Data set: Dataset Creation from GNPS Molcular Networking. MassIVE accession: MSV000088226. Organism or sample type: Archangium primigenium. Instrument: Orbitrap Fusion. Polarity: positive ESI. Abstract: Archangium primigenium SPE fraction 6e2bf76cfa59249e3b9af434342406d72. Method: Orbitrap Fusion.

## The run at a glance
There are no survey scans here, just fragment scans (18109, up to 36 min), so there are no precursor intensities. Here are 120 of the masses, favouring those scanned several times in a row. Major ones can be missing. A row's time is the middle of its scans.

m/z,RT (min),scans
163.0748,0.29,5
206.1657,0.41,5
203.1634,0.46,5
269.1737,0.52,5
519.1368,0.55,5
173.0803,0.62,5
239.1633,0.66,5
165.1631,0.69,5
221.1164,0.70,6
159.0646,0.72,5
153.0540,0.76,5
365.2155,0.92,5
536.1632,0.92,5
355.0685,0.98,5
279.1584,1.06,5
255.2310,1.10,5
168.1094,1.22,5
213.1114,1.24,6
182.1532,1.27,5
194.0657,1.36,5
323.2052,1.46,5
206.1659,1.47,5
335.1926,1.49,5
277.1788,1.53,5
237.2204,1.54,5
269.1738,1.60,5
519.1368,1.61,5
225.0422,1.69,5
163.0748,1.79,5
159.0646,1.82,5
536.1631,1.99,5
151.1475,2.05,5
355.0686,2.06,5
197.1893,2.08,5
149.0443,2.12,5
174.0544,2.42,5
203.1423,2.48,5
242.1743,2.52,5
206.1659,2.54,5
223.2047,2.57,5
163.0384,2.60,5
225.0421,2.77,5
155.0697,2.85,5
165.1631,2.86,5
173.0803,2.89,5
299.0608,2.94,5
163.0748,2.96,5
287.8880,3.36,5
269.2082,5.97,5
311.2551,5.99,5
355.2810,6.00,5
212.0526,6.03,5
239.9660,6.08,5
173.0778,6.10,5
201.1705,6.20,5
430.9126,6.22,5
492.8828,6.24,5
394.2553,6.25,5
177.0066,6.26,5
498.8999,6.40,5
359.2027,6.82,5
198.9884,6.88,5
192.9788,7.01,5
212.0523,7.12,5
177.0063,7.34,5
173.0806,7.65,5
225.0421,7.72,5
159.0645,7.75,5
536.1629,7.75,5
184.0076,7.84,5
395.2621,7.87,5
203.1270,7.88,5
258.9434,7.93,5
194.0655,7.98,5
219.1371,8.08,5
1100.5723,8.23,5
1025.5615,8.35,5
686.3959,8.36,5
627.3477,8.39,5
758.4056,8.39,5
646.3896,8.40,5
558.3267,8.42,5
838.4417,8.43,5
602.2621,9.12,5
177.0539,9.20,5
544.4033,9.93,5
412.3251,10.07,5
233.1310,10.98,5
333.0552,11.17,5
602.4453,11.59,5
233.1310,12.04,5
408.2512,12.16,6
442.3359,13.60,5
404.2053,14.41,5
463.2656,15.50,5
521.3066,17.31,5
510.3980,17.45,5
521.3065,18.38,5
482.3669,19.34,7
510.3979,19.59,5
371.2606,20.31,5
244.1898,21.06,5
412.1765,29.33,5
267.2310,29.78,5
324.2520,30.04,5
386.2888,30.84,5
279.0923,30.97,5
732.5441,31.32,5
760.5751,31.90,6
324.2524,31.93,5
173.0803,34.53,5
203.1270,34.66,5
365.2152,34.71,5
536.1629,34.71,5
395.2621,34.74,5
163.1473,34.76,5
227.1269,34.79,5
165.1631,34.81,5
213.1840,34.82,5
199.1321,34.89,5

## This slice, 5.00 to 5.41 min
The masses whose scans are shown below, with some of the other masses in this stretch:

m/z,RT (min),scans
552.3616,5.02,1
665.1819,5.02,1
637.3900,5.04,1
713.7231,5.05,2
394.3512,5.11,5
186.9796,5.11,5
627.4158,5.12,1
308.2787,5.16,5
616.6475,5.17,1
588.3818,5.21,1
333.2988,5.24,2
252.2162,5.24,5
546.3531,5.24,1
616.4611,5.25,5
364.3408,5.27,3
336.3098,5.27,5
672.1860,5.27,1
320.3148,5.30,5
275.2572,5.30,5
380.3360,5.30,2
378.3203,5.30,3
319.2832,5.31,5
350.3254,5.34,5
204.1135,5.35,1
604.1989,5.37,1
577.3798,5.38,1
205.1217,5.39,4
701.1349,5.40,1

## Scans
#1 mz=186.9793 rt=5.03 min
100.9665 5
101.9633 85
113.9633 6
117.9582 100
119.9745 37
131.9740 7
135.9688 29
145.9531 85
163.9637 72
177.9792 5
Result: Reads as inorganic or metal-containing ion.

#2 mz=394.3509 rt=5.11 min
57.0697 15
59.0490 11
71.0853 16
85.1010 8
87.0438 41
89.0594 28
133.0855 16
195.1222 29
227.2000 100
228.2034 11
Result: Ion formula probably C21H48NO5+.
Peaks:
- 57.0697 = C4H9+
- 59.0490 = C3H7O+
- 71.0853 = C5H11+
- 85.1010 = C6H13+
- 87.0438 = C4H7O2+
- 195.1222 = C8H19O5+ (loss of C13H29N)

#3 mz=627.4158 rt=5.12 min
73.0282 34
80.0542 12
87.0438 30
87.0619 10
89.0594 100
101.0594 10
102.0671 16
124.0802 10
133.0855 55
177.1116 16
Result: Low-mass fragments fit 101.0594 C5H9O2+, 89.0594 C4H9O2+, 87.0438 C4H7O2+, 73.0282 C3H5O2+. Often a marker: 89.0594 (polyethylene glycol unit); isomers are possible.

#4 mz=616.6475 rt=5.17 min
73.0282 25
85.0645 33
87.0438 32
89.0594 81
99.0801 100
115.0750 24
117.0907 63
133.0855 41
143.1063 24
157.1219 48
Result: Low-mass fragments fit 157.1219 C9H17O2+, 143.1063 C8H15O2+, 117.0907 C6H13O2+, 115.0750 C6H11O2+, 99.0801 C6H11O+, 89.0594 C4H9O2+, 87.0438 C4H7O2+, 85.0645 C5H9O+, 73.0282 C3H5O2+. Often a marker: 89.0594 (polyethylene glycol unit); isomers are possible.

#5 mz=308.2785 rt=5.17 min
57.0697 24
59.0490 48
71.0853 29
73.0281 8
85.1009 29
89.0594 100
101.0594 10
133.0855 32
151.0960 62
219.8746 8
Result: [M+NH4]+ of C16H34O4; a weak lead is 2-[2-(2-decoxyethoxy)ethoxy]ethanol, CCCCCCCCCCOCCOCCOCCO or something close to it. Likely class: Organooxygen compounds.
Candidates for C16H34O4 [M+NH4]+, with the chance of each:
- 2-[2-(2-decoxyethoxy)ethoxy]ethanol, CCCCCCCCCCOCCOCCOCCO 0.14
- none of these 0.86
Peaks:
- 57.0697 = C4H9+
- 59.0490 = C3H7O+
- 71.0853 = C5H11+
- 73.0281 = C3H5O2+
- 85.1009 = C6H13+
- 101.0594 = C5H9O2+
- 151.0960 = C6H15O4+ (loss of C10H23N)

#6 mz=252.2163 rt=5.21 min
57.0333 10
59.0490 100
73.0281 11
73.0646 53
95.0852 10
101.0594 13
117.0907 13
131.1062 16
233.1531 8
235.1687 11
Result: Likely formula C12H26O4 ([M+NH4]+, ion C12H30NO4+). Likely class: Organooxygen compounds.
Peaks:
- 57.0333 = C3H5O+
- 59.0490 = C3H7O+
- 73.0281 = C3H5O2+
- 73.0646 = C4H9O+
- 95.0852 = C7H11+
- 101.0594 = C5H9O2+
- 117.0907 = C6H13O2+
- 131.1062 = C7H15O2+

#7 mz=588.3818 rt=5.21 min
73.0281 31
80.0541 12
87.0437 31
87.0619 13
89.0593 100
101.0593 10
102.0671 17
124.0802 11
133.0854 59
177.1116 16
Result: Low-mass fragments fit 101.0593 C5H9O2+, 89.0593 C4H9O2+, 87.0437 C4H7O2+, 73.0281 C3H5O2+. Often a marker: 89.0593 (polyethylene glycol unit); isomers are possible.

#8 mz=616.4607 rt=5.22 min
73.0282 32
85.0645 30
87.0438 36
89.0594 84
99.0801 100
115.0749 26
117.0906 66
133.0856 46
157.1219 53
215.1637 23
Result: Likely formula C30H62O11 ([M+NH4]+, ion C30H66NO11+).
Peaks:
- 73.0282 = C3H5O2+
- 85.0645 = C5H9O+
- 87.0438 = C4H7O2+
- 89.0594 = C4H9O2+
- 99.0801 = C6H11O+
- 115.0749 = C6H11O2+
- 117.0906 = C6H13O2+
- 157.1219 = C9H17O2+
- 215.1637 = C12H23O3+

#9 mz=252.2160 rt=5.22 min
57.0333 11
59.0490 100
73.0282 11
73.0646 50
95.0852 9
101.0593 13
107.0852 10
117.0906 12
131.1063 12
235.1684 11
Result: Likely formula C12H26O4 ([M+NH4]+, ion C12H30NO4+). Likely class: Organooxygen compounds.
Peaks:
- 57.0333 = C3H5O+
- 59.0490 = C3H7O+
- 73.0282 = C3H5O2+
- 73.0646 = C4H9O+
- 95.0852 = C7H11+
- 101.0593 = C5H9O2+
- 107.0852 = C8H11+
- 117.0906 = C6H13O2+
- 131.1063 = C7H15O2+

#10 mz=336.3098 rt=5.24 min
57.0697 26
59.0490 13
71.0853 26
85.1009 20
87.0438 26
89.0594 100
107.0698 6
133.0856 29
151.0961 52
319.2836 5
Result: Triethylene Glycol Monododecyl Ether, CCCCCCCCCCCCOCCOCCOCCO or a close isomer (C18H38O4, [M+NH4]+). Likely class: Organooxygen compounds.
Candidates for C18H38O4 [M+NH4]+, with the chance of each:
- Triethylene Glycol Monododecyl Ether, CCCCCCCCCCCCOCCOCCOCCO 0.34
- 2-[2-[2-(10-methylundecoxy)ethoxy]ethoxy]ethanol, CC(C)CCCCCCCCCOCCOCCOCCO 0.06
- 2-[2-[2-(3-methylundecoxy)ethoxy]ethoxy]ethanol, CCCCCCCCC(C)CCOCCOCCOCCO 0.05
- 2-[2-[2-(9-methylundecoxy)ethoxy]ethoxy]ethanol, CCC(C)CCCCCCCCOCCOCCOCCO 0.04
- 2-[2-[2-(5-methylundecoxy)ethoxy]ethoxy]ethanol, CCCCCCC(C)CCCCOCCOCCOCCO 0.03
- none of these 0.48
Peaks:
- 57.0697 = C4H9+
- 59.0490 = C3H7O+
- 71.0853 = C5H11+
- 85.1009 = C6H13+
- 87.0438 = C4H7O2+
- 107.0698 = C4H11O3+
- 151.0961 = C6H15O4+ (loss of C12H27N)
- 319.2836 = C18H39O4+ (loss of NH3)

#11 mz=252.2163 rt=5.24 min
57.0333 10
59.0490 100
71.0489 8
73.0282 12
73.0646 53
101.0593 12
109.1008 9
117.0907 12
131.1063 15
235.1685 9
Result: Likely formula C12H26O4 ([M+NH4]+, ion C12H30NO4+). Likely class: Organooxygen compounds.
Peaks:
- 57.0333 = C3H5O+
- 59.0490 = C3H7O+
- 71.0489 = C4H7O+
- 73.0282 = C3H5O2+
- 73.0646 = C4H9O+
- 101.0593 = C5H9O2+
- 109.1008 = C8H13+
- 117.0907 = C6H13O2+
- 131.1063 = C7H15O2+

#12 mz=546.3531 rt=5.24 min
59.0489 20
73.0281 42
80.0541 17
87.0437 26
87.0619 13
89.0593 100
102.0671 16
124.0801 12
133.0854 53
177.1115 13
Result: Ion formula probably C30H48N3O6+.
Candidates for C30H47N3O6 [M+H]+, with the chance of each:
- CC(CCC(=O)O)C1CCC2C3C(O)CC4CC(NC(Cc5cnc[nH]5)C(=O)O)CCC4(C)C3CC(O)C12C 0.11
- His-CA, CC(CCC(=O)NC(Cc1cnc[nH]1)C(=O)O)C1CCC2C3C(O)CC4CC(O)CCC4(C)C3CC(O)C12C 0.04
- none of these 0.85
Peaks:
- 59.0489 = C3H7O+
- 73.0281 = C3H5O2+
- 87.0437 = C4H7O2+

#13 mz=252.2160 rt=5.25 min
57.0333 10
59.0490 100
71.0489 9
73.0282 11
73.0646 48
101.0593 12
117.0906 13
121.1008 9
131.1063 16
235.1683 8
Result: Likely formula C12H26O4 ([M+NH4]+, ion C12H30NO4+).
Peaks:
- 57.0333 = C3H5O+
- 59.0490 = C3H7O+
- 71.0489 = C4H7O+
- 73.0282 = C3H5O2+
- 73.0646 = C4H9O+
- 101.0593 = C5H9O2+
- 117.0906 = C6H13O2+
- 121.1008 = C9H13+
- 131.1063 = C7H15O2+

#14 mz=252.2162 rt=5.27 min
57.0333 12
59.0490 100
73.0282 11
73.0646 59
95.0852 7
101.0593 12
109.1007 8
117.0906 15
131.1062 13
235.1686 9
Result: Likely formula C12H26O4 ([M+NH4]+, ion C12H30NO4+). Likely class: Organooxygen compounds.
Peaks:
- 57.0333 = C3H5O+
- 59.0490 = C3H7O+
- 73.0282 = C3H5O2+
- 73.0646 = C4H9O+
- 95.0852 = C7H11+
- 101.0593 = C5H9O2+
- 109.1007 = C8H13+
- 117.0906 = C6H13O2+
- 131.1062 = C7H15O2+

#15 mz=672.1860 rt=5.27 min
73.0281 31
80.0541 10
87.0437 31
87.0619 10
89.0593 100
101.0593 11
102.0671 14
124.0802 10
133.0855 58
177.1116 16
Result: Low-mass fragments fit 101.0593 C5H9O2+, 89.0593 C4H9O2+, 87.0437 C4H7O2+, 73.0281 C3H5O2+. Often a marker: 89.0593 (polyethylene glycol unit); isomers are possible. Tentative formulas, best first: C27H34N3O17+, score 0.10.

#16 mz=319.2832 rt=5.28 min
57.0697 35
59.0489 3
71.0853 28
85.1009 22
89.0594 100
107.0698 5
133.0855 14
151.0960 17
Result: Level 2: Triethylene Glycol Monododecyl Ether | C18H38O4 | [M+H]+ | CCCCCCCCCCCCOCCOCCOCCO Chain isomers are possible.
Peaks:
- 57.0697 = C4H9+
- 71.0853 = C5H11+
- 85.1009 = C6H13+
- 107.0698 = C4H11O3+
- 151.0960 = C6H15O4+ (loss of C12H24)

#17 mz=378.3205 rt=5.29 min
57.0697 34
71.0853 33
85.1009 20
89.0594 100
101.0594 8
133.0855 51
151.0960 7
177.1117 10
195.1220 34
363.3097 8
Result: Ion formula C20H44NO5+; adduct and structure open. Likely class: Organooxygen compounds.
Peaks:
- 57.0697 = C4H9+
- 71.0853 = C5H11+
- 85.1009 = C6H13+
- 101.0594 = C5H9O2+
- 151.0960 = C6H15O4+
- 195.1220 = C8H19O5+ (loss of C12H25N)

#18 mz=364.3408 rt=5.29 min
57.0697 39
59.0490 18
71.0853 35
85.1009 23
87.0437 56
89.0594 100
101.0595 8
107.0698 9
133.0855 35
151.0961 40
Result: Likely formula C20H42O4 ([M+NH4]+, ion C20H46NO4+).
Candidates for C20H42O4 [M+NH4]+, with the chance of each:
- 2-[2-(2-tetradecoxyethoxy)ethoxy]ethanol, CCCCCCCCCCCCCCOCCOCCOCCO 0.44
- none of these 0.56
Peaks:
- 57.0697 = C4H9+
- 59.0490 = C3H7O+
- 71.0853 = C5H11+
- 85.1009 = C6H13+
- 87.0437 = C4H7O2+
- 101.0595 = C5H9O2+
- 107.0698 = C4H11O3+
- 151.0961 = C6H15O4+

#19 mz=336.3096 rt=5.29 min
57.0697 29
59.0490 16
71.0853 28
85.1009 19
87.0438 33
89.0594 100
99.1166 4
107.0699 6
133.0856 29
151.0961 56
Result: [M+NH4]+ of C18H38O4; a weak lead is Triethylene Glycol Monododecyl Ether, CCCCCCCCCCCCOCCOCCOCCO or something close to it.
Peaks:
- 57.0697 = C4H9+
- 59.0490 = C3H7O+
- 71.0853 = C5H11+
- 85.1009 = C6H13+
- 87.0438 = C4H7O2+
- 99.1166 = C7H15+
- 107.0699 = C4H11O3+
- 151.0961 = C6H15O4+ (loss of C12H27N)

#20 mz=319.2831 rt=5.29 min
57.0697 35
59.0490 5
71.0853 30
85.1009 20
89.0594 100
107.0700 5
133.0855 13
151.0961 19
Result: [M+H]+, C18H38O4, CCCCCCCCCCCCOCCOCCOCCO, Triethylene Glycol Monododecyl Ether [level 2] Chain, branch and double-bond positions are not determined.
Peaks:
- 57.0697 = C4H9+
- 71.0853 = C5H11+
- 85.1009 = C6H13+
- 107.0700 = C4H11O3+
- 151.0961 = C6H15O4+ (loss of C12H24)

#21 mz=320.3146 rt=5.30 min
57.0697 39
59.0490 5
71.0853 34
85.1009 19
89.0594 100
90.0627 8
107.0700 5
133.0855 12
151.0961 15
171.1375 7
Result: Ion formula probably C18H42NO3+.
Candidates for C18H38O3 [M+NH4]+, with the chance of each:
- 2-(2-tetradecoxyethoxy)ethanol, CCCCCCCCCCCCCCOCCOCCO 0.23
- none of these 0.77
Peaks:
- 57.0697 = C4H9+
- 59.0490 = C3H7O+
- 71.0853 = C5H11+
- 85.1009 = C6H13+
- 107.0700 = C4H11O3+
- 171.1375 = C10H19O2+

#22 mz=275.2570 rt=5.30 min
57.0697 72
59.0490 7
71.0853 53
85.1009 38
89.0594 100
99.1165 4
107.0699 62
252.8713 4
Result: Likely 2-(2-dodecoxyethoxy)ethanol, CCCCCCCCCCCCOCCOCCO or a close isomer (C16H34O3, [M+H]+).
Peaks:
- 57.0697 = C4H9+
- 59.0490 = C3H7O+
- 71.0853 = C5H11+
- 85.1009 = C6H13+ (loss of C10H22O3)
- 107.0699 = C4H11O3+ (loss of C12H24)

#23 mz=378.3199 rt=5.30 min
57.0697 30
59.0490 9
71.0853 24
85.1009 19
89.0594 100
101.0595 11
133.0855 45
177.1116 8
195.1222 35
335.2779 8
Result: Ion formula C20H44NO5+; adduct and structure open. Likely class: Organooxygen compounds.
Peaks:
- 57.0697 = C4H9+
- 59.0490 = C3H7O+
- 71.0853 = C5H11+
- 85.1009 = C6H13+
- 101.0595 = C5H9O2+
- 195.1222 = C8H19O5+ (loss of C12H25N)
- 335.2779 = C18H39O5+ (loss of C2H5N)

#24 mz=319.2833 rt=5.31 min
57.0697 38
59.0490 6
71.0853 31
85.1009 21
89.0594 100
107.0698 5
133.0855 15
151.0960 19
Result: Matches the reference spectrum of Triethylene Glycol Monododecyl Ether. Formula C18H38O4, ion [M+H]+, structure CCCCCCCCCCCCOCCOCCOCCO. Branching and double-bond position are not determined by this spectrum.
Peaks:
- 57.0697 = C4H9+
- 71.0853 = C5H11+
- 85.1009 = C6H13+
- 107.0698 = C4H11O3+
- 151.0960 = C6H15O4+ (loss of C12H24)

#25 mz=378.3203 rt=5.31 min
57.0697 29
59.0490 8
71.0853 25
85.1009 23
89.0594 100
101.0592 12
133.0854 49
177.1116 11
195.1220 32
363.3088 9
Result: Ion formula C20H44NO5+; adduct and structure open. Likely class: Organooxygen compounds.
Peaks:
- 57.0697 = C4H9+
- 59.0490 = C3H7O+
- 71.0853 = C5H11+
- 85.1009 = C6H13+
- 101.0592 = C5H9O2+
- 195.1220 = C8H19O5+ (loss of C12H25N)

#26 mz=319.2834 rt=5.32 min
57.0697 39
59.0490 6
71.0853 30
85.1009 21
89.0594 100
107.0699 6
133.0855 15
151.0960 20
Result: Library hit: Triethylene Glycol Monododecyl Ether; C18H38O4; [M+H]+; CCCCCCCCCCCCOCCOCCOCCO. The spectrum does not place double bonds or branches.
Peaks:
- 57.0697 = C4H9+
- 71.0853 = C5H11+
- 85.1009 = C6H13+
- 107.0699 = C4H11O3+
- 151.0960 = C6H15O4+ (loss of C12H24)

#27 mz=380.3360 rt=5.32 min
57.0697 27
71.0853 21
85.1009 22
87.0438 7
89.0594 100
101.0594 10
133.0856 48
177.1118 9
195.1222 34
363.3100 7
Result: Likely 3,6,9,12-Tetraoxatetracosan-1-ol, CCCCCCCCCCCCOCCOCCOCCOCCO or a close isomer (C20H42O5, [M+NH4]+). Likely class: Organooxygen compounds.
Peaks:
- 57.0697 = C4H9+
- 71.0853 = C5H11+
- 85.1009 = C6H13+
- 87.0438 = C4H7O2+
- 101.0594 = C5H9O2+
- 195.1222 = C8H19O5+ (loss of C12H27N)
- 363.3100 = C20H43O5+ (loss of NH3)

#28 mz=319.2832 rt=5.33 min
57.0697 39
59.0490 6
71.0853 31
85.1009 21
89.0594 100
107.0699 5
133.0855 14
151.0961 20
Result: [M+H]+, C18H38O4, C(CCC)CCCCCCCCOCCOCCOCCO, Triethylene Glycol Monododecyl Ether [level 2] Branching and double-bond position are not determined by this spectrum.
Peaks:
- 57.0697 = C4H9+
- 71.0853 = C5H11+
- 85.1009 = C6H13+
- 107.0699 = C4H11O3+
- 151.0961 = C6H15O4+ (loss of C12H24)

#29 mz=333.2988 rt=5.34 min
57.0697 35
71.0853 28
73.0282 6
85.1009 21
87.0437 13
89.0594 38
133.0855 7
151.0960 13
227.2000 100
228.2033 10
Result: Ion formula C19H41O4+; adduct and structure open.
Peaks:
- 57.0697 = C4H9+
- 71.0853 = C5H11+
- 73.0282 = C3H5O2+
- 85.1009 = C6H13+
- 87.0437 = C4H7O2+
- 151.0960 = C6H15O4+ (loss of C13H26)

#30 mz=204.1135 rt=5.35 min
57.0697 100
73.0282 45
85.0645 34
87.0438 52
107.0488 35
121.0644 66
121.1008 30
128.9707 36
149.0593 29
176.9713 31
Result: Low-mass fragments fit 121.1008 C9H13+, 121.0644 C8H9O+, 107.0488 C7H7O+, 85.0645 C5H9O+, 57.0697 C4H9+.

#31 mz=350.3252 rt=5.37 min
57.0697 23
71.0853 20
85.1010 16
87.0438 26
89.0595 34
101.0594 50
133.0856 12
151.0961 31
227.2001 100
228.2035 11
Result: Likely formula C19H40O4 ([M+NH4]+, ion C19H44NO4+). Likely class: Organooxygen compounds.
Candidates for C19H40O4 [M+NH4]+, with the chance of each:
- 2-[2-(2-tridecoxyethoxy)ethoxy]ethanol, CCCCCCCCCCCCCOCCOCCOCCO 0.45
- 2-[2-[2-(11-methyldodecoxy)ethoxy]ethoxy]ethanol, CC(C)CCCCCCCCCCOCCOCCOCCO 0.05
- none of these 0.50
Peaks:
- 57.0697 = C4H9+
- 71.0853 = C5H11+
- 85.1010 = C6H13+
- 87.0438 = C4H7O2+
- 101.0594 = C5H9O2+
- 151.0961 = C6H15O4+ (loss of C13H29N)

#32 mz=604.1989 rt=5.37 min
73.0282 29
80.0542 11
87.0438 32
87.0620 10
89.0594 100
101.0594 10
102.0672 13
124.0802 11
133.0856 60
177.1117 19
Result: Low-mass fragments fit 101.0594 C5H9O2+, 89.0594 C4H9O2+, 87.0438 C4H7O2+, 73.0282 C3H5O2+. Often a marker: 89.0594 (polyethylene glycol unit); isomers are possible. Tentative formulas, best first: C33H34NO8S+, score 0.08.

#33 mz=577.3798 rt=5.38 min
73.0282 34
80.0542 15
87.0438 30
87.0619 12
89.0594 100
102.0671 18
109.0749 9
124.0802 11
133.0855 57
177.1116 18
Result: Low-mass fragments fit 89.0594 C4H9O2+, 87.0438 C4H7O2+, 73.0282 C3H5O2+. Often a marker: 89.0594 (polyethylene glycol unit); isomers are possible.

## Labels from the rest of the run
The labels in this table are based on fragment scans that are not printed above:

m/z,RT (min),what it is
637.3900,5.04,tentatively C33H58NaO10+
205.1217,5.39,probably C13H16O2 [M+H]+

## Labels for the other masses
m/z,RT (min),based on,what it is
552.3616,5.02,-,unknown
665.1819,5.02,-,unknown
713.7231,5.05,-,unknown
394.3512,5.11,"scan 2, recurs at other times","tentatively C21H48NO5+ (perhaps background, or a peak's tail)"
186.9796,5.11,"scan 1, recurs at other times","probably an inorganic or metal-containing ion (perhaps background, or a peak's tail)"
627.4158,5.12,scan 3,unknown
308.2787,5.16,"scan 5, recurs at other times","tentatively 2-[2-(2-decoxyethoxy)ethoxy]ethanol or an isomer, C16H34O4 [M+NH4]+, usually a lab contaminant (perhaps background, or a peak's tail)"
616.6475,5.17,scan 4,unknown
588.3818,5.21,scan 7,unknown
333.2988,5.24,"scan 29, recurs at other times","C19H41O4+ (perhaps background, or a peak's tail)"
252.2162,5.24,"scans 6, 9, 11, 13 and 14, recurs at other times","probably C12H26O4 [M+NH4]+ (perhaps background, or a peak's tail)"
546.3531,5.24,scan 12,tentatively C30H48N3O6+
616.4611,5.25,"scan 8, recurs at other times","probably C30H62O11 [M+NH4]+ (perhaps background, or a peak's tail)"
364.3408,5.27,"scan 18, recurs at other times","probably C20H42O4 [M+NH4]+ (perhaps background, or a peak's tail)"
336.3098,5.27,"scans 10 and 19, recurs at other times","Triethylene Glycol Monododecyl Ether or an isomer, C18H38O4 [M+NH4]+, usually a lab contaminant (perhaps background, or a peak's tail)"
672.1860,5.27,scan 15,unknown
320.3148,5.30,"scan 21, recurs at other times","tentatively C18H42NO3+ (perhaps background, or a peak's tail)"
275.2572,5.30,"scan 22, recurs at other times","likely 2-(2-dodecoxyethoxy)ethanol or an isomer, C16H34O3 [M+H]+, usually a lab contaminant (perhaps background, or a peak's tail)"
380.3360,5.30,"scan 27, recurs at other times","likely 3,6,9,12-Tetraoxatetracosan-1-ol or an isomer, C20H42O5 [M+NH4]+, usually a lab contaminant (perhaps background, or a peak's tail)"
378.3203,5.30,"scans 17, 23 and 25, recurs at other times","C20H44NO5+ (perhaps background, or a peak's tail)"
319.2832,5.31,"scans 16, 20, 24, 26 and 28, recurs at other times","putatively Triethylene Glycol Monododecyl Ether or an isomer, C18H38O4 [M+H]+, usually a lab contaminant (perhaps background, or a peak's tail)"
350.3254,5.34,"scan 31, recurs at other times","probably C19H40O4 [M+NH4]+ (perhaps background, or a peak's tail)"
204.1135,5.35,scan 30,unknown
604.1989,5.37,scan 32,unknown
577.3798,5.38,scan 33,unknown
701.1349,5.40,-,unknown